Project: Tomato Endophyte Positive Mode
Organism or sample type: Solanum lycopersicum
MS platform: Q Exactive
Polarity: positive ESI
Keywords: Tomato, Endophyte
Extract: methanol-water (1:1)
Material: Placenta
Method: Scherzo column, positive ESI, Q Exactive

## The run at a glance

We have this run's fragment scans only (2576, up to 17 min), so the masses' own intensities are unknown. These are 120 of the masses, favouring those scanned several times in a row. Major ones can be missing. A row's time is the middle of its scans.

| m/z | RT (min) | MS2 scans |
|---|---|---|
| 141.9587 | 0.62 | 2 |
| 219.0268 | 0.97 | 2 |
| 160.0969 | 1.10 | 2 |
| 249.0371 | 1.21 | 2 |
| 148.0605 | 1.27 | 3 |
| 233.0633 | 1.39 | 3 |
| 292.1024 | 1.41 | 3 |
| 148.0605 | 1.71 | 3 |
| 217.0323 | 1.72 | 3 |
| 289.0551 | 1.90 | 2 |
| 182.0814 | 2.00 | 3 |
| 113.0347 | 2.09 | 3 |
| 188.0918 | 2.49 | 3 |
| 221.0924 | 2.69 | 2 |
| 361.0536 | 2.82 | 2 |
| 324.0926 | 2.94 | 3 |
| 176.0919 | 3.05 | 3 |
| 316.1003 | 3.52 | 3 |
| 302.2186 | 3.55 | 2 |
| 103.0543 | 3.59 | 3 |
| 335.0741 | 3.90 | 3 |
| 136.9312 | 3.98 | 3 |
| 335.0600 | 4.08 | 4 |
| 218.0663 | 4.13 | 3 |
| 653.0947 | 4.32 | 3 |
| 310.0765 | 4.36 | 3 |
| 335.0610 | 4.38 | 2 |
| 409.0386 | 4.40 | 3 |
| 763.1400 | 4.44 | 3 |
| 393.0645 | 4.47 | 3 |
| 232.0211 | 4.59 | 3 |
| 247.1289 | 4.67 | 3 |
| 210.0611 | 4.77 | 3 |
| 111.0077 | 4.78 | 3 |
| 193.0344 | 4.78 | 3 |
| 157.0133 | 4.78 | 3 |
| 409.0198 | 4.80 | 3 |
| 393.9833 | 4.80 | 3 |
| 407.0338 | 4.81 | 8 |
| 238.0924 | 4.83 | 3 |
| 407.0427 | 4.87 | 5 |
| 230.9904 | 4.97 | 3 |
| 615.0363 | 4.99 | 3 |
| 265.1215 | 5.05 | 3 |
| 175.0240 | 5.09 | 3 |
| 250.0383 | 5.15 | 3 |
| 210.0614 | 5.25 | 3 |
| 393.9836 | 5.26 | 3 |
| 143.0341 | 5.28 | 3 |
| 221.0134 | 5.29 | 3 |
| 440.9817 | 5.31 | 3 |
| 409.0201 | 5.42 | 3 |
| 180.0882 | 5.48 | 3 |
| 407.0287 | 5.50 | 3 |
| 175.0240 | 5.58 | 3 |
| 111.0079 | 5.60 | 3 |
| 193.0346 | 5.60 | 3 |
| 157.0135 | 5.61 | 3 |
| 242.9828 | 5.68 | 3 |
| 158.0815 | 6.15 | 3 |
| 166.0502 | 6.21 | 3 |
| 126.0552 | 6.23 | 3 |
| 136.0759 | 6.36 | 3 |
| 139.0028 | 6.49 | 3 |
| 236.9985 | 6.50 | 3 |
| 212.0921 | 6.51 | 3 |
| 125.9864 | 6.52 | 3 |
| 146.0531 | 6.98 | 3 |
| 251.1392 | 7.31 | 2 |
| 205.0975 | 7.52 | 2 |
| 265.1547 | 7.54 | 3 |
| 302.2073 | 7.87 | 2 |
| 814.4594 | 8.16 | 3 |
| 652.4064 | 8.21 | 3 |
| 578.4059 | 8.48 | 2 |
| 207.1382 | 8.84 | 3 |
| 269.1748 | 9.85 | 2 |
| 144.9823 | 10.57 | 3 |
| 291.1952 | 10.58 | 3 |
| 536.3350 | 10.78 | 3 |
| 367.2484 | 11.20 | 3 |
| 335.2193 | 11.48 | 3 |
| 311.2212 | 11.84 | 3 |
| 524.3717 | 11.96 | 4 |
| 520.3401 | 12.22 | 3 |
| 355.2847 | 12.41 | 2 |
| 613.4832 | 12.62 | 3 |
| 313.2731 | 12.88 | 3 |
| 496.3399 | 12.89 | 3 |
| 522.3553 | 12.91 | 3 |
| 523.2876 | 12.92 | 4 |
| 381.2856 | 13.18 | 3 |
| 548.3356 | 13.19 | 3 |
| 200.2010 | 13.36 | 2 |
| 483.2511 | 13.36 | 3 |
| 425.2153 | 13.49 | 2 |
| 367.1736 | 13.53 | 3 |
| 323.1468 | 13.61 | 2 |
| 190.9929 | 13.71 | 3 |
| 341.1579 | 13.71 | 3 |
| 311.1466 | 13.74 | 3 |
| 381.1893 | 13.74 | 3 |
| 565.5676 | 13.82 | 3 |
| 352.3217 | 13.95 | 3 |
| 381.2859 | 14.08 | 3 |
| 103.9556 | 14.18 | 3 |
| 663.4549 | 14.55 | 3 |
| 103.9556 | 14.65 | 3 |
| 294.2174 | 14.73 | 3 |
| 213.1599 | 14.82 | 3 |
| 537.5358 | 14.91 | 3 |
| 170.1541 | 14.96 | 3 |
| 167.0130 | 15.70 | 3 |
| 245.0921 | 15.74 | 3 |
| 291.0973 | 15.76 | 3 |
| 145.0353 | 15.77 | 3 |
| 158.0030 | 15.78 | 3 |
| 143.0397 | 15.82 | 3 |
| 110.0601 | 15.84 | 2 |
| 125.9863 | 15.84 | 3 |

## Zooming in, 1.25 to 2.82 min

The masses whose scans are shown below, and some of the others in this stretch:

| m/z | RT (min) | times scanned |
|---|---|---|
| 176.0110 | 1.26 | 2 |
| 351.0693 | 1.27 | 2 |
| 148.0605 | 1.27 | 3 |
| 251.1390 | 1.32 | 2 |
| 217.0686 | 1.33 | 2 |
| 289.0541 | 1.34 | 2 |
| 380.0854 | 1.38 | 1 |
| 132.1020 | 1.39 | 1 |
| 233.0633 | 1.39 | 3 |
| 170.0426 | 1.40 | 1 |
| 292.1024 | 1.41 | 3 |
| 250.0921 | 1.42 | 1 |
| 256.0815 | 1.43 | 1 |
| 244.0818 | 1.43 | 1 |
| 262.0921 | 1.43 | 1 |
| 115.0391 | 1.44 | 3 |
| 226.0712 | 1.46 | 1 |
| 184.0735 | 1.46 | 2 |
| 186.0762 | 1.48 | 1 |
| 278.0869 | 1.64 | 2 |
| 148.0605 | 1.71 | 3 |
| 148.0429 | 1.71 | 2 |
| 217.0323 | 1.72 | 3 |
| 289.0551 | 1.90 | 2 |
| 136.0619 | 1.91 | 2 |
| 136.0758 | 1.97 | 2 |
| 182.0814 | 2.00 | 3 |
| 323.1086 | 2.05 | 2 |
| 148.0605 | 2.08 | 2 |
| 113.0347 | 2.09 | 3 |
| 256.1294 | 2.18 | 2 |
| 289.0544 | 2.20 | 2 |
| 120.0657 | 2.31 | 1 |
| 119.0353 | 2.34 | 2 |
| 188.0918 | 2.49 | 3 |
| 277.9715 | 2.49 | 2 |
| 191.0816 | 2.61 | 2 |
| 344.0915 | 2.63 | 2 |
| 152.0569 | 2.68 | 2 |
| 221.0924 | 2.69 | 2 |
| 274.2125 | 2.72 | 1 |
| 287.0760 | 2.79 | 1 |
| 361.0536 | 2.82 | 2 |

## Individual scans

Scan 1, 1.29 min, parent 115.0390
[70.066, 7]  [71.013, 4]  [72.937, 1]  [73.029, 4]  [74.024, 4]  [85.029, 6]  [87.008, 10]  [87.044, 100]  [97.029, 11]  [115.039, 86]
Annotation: The ion is C5H7O3+.
Peaks:
71.013: C3H3O2+ loss of C2H4O
85.029: C4H5O2+ loss of CH2O
87.008: C3H3O3+ loss of C2H4
87.044: C4H7O2+ loss of CO
97.029: C5H5O2+ loss of H2O
115.039: C5H7O3+ precursor

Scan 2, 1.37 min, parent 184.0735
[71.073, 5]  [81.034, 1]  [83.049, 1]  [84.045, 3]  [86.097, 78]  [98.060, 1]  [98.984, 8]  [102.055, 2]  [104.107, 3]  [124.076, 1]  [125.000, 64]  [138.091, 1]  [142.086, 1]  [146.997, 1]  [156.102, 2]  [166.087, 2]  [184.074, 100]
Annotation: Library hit: Phosphocholine; C5H15NO4P; [M]+; C[N+](C)(C)CCOP(=O)(O)O.
Peaks:
86.097: C5H12N+ loss of H3PO4
98.984: H4O4P+ loss of C5H11N
104.107: C5H14NO+ choline
125.000: C2H6O4P+ loss of C3H9N
184.074: C5H15NO4P+ precursor

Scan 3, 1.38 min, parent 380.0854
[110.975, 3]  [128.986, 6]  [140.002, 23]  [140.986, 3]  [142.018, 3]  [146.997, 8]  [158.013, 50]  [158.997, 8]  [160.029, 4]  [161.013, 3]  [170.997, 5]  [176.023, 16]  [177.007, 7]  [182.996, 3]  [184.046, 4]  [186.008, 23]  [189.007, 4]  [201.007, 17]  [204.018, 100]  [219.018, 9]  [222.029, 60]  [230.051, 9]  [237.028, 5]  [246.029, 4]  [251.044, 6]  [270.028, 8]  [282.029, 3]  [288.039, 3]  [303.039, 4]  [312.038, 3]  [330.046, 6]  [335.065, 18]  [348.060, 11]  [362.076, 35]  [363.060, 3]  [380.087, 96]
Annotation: Precursor loses H2O to 362.076, CH4O to 348.060, CH3NO to 335.065. Candidate ion formulas, none certain: C15H20NNaO7P+ 0.41. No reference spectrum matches.

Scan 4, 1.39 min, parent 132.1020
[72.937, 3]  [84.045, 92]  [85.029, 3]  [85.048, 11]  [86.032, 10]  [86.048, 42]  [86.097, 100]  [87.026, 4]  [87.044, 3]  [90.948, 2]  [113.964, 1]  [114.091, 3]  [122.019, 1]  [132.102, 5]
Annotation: Ion C6H14NO2+, likely [M+H]+ of C6H13NO2; structure open. Likely class: Carboxylic acids and derivatives.
Peaks:
84.045: C4H6NO+
86.097: C5H12N+ loss of CH2O2
132.102: C6H14NO2+ precursor
Ranked candidates for C6H13NO2 [M+H]+:
0.07 Leucine, CC(C)CC(N)C(=O)O
0.04 Isoleucine, CCC(C)C(N)C(=O)O
0.89 not listed

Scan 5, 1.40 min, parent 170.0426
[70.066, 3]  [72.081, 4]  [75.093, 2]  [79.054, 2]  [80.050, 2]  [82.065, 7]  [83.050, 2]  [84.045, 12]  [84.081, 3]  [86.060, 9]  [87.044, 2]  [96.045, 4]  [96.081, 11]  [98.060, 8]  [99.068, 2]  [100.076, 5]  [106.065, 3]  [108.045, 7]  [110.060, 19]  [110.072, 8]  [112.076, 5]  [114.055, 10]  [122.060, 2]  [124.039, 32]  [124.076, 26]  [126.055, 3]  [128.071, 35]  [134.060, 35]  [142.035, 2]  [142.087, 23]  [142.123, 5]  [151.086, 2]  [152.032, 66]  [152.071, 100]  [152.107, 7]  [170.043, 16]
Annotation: The ion is C5H9NNaO4+.

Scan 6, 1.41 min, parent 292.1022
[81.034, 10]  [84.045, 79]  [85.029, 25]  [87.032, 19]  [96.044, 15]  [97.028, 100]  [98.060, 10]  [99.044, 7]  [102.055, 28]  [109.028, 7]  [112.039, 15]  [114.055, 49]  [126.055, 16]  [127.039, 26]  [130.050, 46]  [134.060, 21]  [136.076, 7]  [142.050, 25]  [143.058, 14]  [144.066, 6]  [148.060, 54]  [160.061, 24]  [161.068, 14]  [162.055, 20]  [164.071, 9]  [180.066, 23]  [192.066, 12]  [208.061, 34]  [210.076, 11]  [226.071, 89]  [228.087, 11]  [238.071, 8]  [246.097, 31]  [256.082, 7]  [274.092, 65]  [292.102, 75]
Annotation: The ion is C11H18NO8+. Likely class: Carboxylic acids and derivatives.
Peaks:
81.034: C5H5O+
84.045: C4H6NO+
85.029: C4H5O2+
96.044: C5H6NO+
97.028: C5H5O2+
98.060: C5H8NO+
99.044: C5H7O2+
102.055: C4H8NO2+
109.028: C6H5O2+
112.039: C5H6NO2+
114.055: C5H8NO2+
126.055: C6H8NO2+
127.039: C6H7O3+
130.050: C5H8NO3+
134.060: C8H8NO+
136.076: C8H10NO+
142.050: C6H8NO3+
144.066: C6H10NO3+
148.060: C5H10NO4+
160.061: C6H10NO4+
162.055: C9H8NO2+
164.071: C9H10NO2+
180.066: C9H10NO3+
192.066: C10H10NO3+
208.061: C10H10NO4+
210.076: C10H12NO4+
226.071: C10H12NO5+
228.087: C10H14NO5+ loss of CH2O2 + H2O
238.071: C11H12NO5+ loss of 3 H2O
246.097: C10H16NO6+ loss of CH2O2
256.082: C11H14NO6+ loss of 2 H2O
274.092: C11H16NO7+ loss of H2O
292.102: C11H18NO8+ precursor

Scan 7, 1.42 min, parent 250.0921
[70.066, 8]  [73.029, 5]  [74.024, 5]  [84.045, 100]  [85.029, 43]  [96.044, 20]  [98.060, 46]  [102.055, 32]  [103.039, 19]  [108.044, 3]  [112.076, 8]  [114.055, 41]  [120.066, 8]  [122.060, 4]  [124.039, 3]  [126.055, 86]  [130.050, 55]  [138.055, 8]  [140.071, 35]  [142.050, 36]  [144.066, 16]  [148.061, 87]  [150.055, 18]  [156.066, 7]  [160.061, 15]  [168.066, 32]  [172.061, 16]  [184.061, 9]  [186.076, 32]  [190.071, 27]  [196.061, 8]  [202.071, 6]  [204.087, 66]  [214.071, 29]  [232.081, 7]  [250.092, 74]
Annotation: Ion C9H16NO7+, likely [M+H]+ of C9H15NO7; structure open. Likely class: Carboxylic acids and derivatives.
Peaks:
70.066: C4H8N+
73.029: C3H5O2+
74.024: C2H4NO2+
84.045: C4H6NO+
85.029: C4H5O2+
96.044: C5H6NO+
98.060: C5H8NO+
102.055: C4H8NO2+
103.039: C4H7O3+
112.076: C6H10NO+
114.055: C5H8NO2+
120.066: C4H10NO3+
122.060: C7H8NO+
126.055: C6H8NO2+
130.050: C5H8NO3+
138.055: C7H8NO2+
140.071: C7H10NO2+
142.050: C6H8NO3+
144.066: C6H10NO3+
148.061: C5H10NO4+
150.055: C8H8NO2+
156.066: C7H10NO3+ loss of C2H6O4
160.061: C6H10NO4+ loss of C3H6O3
168.066: C8H10NO3+
172.061: C7H10NO4+ loss of C2H6O3
184.061: C8H10NO4+
186.076: C8H12NO4+ loss of CH2O2 + H2O
190.071: C7H12NO5+ loss of C2H4O2
196.061: C9H10NO4+ loss of 3 H2O
202.071: C8H12NO5+ loss of CH4O2
204.087: C8H14NO5+ loss of CH2O2
214.071: C9H12NO5+ loss of 2 H2O
232.081: C9H14NO6+ loss of H2O
250.092: C9H16NO7+ precursor
Ranked candidates for C9H15NO7 [M+H]+:
0.15 O=C(O)CCC(NCCC(O)C(=O)O)C(=O)O (in silico)
0.03 CC(N=CC1(O)OCC(O)C(O)C1O)C(=O)O
0.03 O=C(O)CCC(NCC(O)CC(=O)O)C(=O)O (in silico)
0.79 not listed

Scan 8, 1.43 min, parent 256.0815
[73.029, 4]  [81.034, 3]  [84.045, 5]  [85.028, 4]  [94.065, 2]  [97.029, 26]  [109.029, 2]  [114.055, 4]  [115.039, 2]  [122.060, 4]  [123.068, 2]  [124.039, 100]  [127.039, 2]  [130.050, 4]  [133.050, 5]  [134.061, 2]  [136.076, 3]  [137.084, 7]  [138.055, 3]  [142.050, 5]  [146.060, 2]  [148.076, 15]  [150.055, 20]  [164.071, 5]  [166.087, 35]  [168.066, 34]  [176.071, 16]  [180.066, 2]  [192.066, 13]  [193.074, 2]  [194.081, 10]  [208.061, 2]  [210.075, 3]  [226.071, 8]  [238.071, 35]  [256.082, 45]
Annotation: The ion is C11H14NO6+.
Peaks:
73.029: C3H5O2+
84.045: C4H6NO+
97.029: C5H5O2+
114.055: C5H8NO2+
124.039: C6H6NO2+
130.050: C5H8NO3+
133.050: C5H9O4+
142.050: C6H8NO3+
148.076: C9H10NO+
150.055: C8H8NO2+
164.071: C9H10NO2+ loss of C2H4O4
166.087: C9H12NO2+ loss of C2H2O4
168.066: C8H10NO3+ loss of C3H4O3
176.071: C10H10NO2+ loss of CH4O4
192.066: C10H10NO3+ loss of CH2O2 + H2O
194.081: C10H12NO3+ loss of CH2O3
226.071: C10H12NO5+ loss of CH2O
238.071: C11H12NO5+ loss of H2O
256.082: C11H14NO6+ precursor
Ranked candidates:
0.28 ribosylnicotinic acid, O=C([O-])c1ccc[n+](C2OC(CO)C(O)C2O)c1 as [M+H]+
0.07 O=C(O)c1ccc[n+](CC2OC(O)C(O)C2O)c1 as [M]+ (in silico)
0.65 not listed

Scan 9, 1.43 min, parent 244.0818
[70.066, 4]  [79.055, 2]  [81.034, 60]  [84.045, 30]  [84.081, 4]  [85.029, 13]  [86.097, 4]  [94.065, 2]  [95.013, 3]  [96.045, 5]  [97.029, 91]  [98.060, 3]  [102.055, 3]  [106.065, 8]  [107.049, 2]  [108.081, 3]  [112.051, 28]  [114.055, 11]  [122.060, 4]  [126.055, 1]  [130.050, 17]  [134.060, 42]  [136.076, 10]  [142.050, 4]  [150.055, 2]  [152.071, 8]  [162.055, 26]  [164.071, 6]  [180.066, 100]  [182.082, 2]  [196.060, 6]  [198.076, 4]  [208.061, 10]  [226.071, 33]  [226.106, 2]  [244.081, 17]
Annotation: The ion is C10H14NO6+. Likely class: Carboxylic acids and derivatives.
Peaks:
81.034: C5H5O+
84.045: C4H6NO+
85.029: C4H5O2+
96.045: C5H6NO+
97.029: C5H5O2+
106.065: C7H8N+
114.055: C5H8NO2+
122.060: C7H8NO+
130.050: C5H8NO3+
134.060: C8H8NO+
136.076: C8H10NO+
142.050: C6H8NO3+
152.071: C8H10NO2+ loss of C2H4O4
162.055: C9H8NO2+
164.071: C9H10NO2+ loss of CH4O4
180.066: C9H10NO3+ loss of CH2O2 + H2O
196.060: C9H10NO4+ loss of CH4O2
208.061: C10H10NO4+ loss of 2 H2O
226.071: C10H12NO5+ loss of H2O
244.081: C10H14NO6+ precursor

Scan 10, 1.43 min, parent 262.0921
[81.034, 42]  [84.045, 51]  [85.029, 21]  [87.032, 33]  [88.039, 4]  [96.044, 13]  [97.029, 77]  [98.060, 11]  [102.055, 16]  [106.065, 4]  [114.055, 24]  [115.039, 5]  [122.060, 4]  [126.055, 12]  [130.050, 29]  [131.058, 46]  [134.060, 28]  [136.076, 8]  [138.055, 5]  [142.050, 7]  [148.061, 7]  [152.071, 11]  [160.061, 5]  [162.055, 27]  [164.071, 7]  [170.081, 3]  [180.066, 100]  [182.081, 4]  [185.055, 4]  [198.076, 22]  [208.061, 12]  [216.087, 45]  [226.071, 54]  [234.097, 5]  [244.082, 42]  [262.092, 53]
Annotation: The ion is C10H16NO7+.
Peaks:
81.034: C5H5O+
84.045: C4H6NO+
85.029: C4H5O2+
96.044: C5H6NO+
97.029: C5H5O2+
98.060: C5H8NO+
102.055: C4H8NO2+
114.055: C5H8NO2+
115.039: C5H7O3+
126.055: C6H8NO2+
130.050: C5H8NO3+
134.060: C8H8NO+
136.076: C8H10NO+
138.055: C7H8NO2+
142.050: C6H8NO3+
148.061: C5H10NO4+
152.071: C8H10NO2+
160.061: C6H10NO4+
162.055: C9H8NO2+
164.071: C9H10NO2+
180.066: C9H10NO3+
198.076: C9H12NO4+ loss of CH2O2 + H2O
208.061: C10H10NO4+ loss of 3 H2O
216.087: C9H14NO5+ loss of CH2O2
226.071: C10H12NO5+ loss of 2 H2O
234.097: C9H16NO6+ loss of CO
244.082: C10H14NO6+ loss of H2O
262.092: C10H16NO7+ precursor

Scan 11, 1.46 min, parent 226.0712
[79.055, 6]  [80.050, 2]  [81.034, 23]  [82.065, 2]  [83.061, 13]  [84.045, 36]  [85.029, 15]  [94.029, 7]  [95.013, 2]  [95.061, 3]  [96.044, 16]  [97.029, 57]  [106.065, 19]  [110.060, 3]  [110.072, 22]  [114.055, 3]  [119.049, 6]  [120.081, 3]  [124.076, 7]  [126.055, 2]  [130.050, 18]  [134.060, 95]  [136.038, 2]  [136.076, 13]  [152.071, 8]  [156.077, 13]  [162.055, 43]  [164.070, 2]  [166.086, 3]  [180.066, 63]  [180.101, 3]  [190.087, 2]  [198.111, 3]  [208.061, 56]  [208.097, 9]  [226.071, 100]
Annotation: The ion is C10H12NO5+.
Peaks:
79.055: C6H7+
81.034: C5H5O+
84.045: C4H6NO+
85.029: C4H5O2+
94.029: C5H4NO+
96.044: C5H6NO+
97.029: C5H5O2+
106.065: C7H8N+
119.049: C8H7O+
124.076: C7H10NO+
130.050: C5H8NO3+ loss of C5H4O2
134.060: C8H8NO+ loss of C2H4O4
136.076: C8H10NO+ loss of C2H2O4
152.071: C8H10NO2+ loss of C2H2O3
162.055: C9H8NO2+ loss of CH2O2 + H2O
180.066: C9H10NO3+ loss of CH2O2
208.061: C10H10NO4+ loss of H2O
226.071: C10H12NO5+ precursor

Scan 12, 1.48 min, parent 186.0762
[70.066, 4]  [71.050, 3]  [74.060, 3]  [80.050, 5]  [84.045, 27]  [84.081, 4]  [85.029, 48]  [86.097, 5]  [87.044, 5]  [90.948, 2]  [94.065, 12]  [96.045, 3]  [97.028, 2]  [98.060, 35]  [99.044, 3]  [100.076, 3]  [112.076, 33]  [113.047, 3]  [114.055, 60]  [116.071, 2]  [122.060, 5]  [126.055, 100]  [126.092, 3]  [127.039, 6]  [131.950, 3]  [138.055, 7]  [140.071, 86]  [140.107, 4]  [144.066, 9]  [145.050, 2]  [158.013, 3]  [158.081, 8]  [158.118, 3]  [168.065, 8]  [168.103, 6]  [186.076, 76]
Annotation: The ion is C8H12NO4+.
Peaks:
70.066: C4H8N+
80.050: C5H6N+
84.045: C4H6NO+
85.029: C4H5O2+
86.097: C5H12N+ loss of C3O4
87.044: C4H7O2+ loss of C4H5NO2
94.065: C6H8N+ loss of C2H4O4
98.060: C5H8NO+ loss of C3H4O3
112.076: C6H10NO+ loss of C2H2O3
114.055: C5H8NO2+ loss of C3H4O2
122.060: C7H8NO+ loss of CH2O2 + H2O
126.055: C6H8NO2+ loss of C2H4O2
127.039: C6H7O3+ loss of C2H5NO
138.055: C7H8NO2+ loss of CH4O2
140.071: C7H10NO2+ loss of CH2O2
144.066: C6H10NO3+ loss of C2H2O
158.081: C7H12NO3+ loss of CO
168.065: C8H10NO3+ loss of H2O
186.076: C8H12NO4+ precursor

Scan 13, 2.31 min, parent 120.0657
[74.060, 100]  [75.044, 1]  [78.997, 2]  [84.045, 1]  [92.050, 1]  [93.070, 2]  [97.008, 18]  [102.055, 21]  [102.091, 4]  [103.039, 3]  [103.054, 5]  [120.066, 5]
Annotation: Ion C4H10NO3+, likely [M+H]+ of C4H9NO3; structure open. Likely class: Carboxylic acids and derivatives.
Peaks:
74.060: C3H8NO+ loss of CH2O2
102.055: C4H8NO2+ loss of H2O
120.066: C4H10NO3+ precursor
Ranked candidates for C4H9NO3 [M+H]+:
0.41 threonine, CC(O)C(N)C(=O)O
0.59 not listed

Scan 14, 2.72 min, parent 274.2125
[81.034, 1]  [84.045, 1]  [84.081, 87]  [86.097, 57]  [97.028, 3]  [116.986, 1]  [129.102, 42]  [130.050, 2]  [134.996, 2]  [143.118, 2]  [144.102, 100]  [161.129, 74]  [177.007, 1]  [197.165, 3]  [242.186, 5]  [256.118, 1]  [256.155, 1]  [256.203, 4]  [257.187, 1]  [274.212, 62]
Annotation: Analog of H-Lys-Leu-OH (CC(C)CC(NC(=O)C(N)CCCCN)C(=O)O); mass difference +14.0157, +CH2. Ion C13H28N3O3+, neutral C13H27N3O3. Likely change: one more CH2 (methylated form or homolog). The link is tentative.
Peaks:
84.045: C4H6NO+
84.081: C5H10N+
86.097: C5H12N+
129.102: C6H13N2O+
130.050: C5H8NO3+
143.118: C7H15N2O+
144.102: C7H14NO2+
161.129: C7H17N2O2+
197.165: C11H21N2O+ loss of C2H7NO2
242.186: C12H24N3O2+ loss of CH4O
256.203: C13H26N3O2+ loss of H2O
257.187: C13H25N2O3+ loss of NH3
274.212: C13H28N3O3+ precursor

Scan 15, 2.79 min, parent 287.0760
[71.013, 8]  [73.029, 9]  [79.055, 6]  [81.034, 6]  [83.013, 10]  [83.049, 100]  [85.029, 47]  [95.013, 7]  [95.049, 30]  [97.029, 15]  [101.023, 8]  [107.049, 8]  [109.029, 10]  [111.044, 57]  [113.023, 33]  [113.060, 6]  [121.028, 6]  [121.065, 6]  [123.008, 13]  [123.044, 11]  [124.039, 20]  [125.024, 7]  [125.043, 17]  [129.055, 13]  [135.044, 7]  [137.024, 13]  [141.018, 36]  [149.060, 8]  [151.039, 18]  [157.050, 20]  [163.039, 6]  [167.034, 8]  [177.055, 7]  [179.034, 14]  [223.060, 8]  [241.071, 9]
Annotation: Ion formula probably C12H15O8+.
Peaks:
71.013: C3H3O2+
73.029: C3H5O2+
79.055: C6H7+
81.034: C5H5O+
83.013: C4H3O2+
83.049: C5H7O+
85.029: C4H5O2+
95.013: C5H3O2+
95.049: C6H7O+
97.029: C5H5O2+
101.023: C4H5O3+
107.049: C7H7O+
109.029: C6H5O2+
111.044: C6H7O2+
113.023: C5H5O3+
113.060: C6H9O2+
121.028: C7H5O2+
121.065: C8H9O+
123.044: C7H7O2+
125.024: C6H5O3+
129.055: C6H9O3+
135.044: C8H7O2+
137.024: C7H5O3+
141.018: C6H5O4+
149.060: C9H9O2+
151.039: C8H7O3+
157.050: C7H9O4+
163.039: C9H7O3+
167.034: C8H7O4+
177.055: C10H9O3+
179.034: C9H7O4+
223.060: C11H11O5+ loss of CH2O2 + H2O
241.071: C11H13O6+ loss of CH2O2

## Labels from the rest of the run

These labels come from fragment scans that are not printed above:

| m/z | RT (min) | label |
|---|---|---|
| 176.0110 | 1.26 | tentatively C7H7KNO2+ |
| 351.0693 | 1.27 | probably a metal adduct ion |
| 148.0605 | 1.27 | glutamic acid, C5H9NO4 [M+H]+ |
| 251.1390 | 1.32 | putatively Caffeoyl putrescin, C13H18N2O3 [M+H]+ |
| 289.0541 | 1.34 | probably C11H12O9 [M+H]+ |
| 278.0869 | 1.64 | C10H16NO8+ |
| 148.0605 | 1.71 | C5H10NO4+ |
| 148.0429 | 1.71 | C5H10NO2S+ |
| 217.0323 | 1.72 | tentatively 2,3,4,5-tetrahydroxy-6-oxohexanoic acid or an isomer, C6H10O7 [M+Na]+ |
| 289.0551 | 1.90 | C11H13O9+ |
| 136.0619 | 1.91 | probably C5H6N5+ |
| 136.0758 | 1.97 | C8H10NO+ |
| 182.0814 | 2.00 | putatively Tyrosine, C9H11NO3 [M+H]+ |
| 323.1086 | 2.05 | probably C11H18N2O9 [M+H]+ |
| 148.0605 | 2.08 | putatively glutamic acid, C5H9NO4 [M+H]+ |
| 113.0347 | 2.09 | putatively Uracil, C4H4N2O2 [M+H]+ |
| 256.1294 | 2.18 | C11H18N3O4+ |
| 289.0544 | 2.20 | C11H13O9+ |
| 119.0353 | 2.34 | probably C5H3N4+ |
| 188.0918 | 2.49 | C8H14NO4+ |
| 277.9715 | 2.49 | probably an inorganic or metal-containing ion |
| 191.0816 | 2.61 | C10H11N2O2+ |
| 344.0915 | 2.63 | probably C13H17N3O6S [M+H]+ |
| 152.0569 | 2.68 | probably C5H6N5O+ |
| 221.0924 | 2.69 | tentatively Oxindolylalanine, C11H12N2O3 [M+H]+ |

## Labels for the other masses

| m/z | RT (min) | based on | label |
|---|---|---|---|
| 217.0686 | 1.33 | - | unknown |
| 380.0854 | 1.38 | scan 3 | unknown |
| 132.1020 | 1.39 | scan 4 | probably C6H13NO2 [M+H]+ |
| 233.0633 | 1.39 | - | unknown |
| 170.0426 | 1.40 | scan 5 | probably C5H9NNaO4+ |
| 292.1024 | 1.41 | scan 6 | C11H18NO8+ |
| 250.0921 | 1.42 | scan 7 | probably C9H15NO7 [M+H]+ |
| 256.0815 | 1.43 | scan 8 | C11H14NO6+ |
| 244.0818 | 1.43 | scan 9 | C10H14NO6+ |
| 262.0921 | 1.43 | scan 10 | C10H16NO7+ |
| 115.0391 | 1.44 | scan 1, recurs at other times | C5H7O3+ (perhaps background, or a peak's tail) |
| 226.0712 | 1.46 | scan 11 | C10H12NO5+ |
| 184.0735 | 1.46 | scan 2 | putatively Phosphocholine, C5H15NO4P [M]+ |
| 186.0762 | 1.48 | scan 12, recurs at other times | C8H12NO4+ (perhaps background, or a peak's tail) |
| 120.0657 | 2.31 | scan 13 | probably C4H9NO3 [M+H]+ |
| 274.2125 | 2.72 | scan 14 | C13H28N3O3+ |
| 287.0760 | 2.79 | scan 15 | tentatively C12H15O8+ |
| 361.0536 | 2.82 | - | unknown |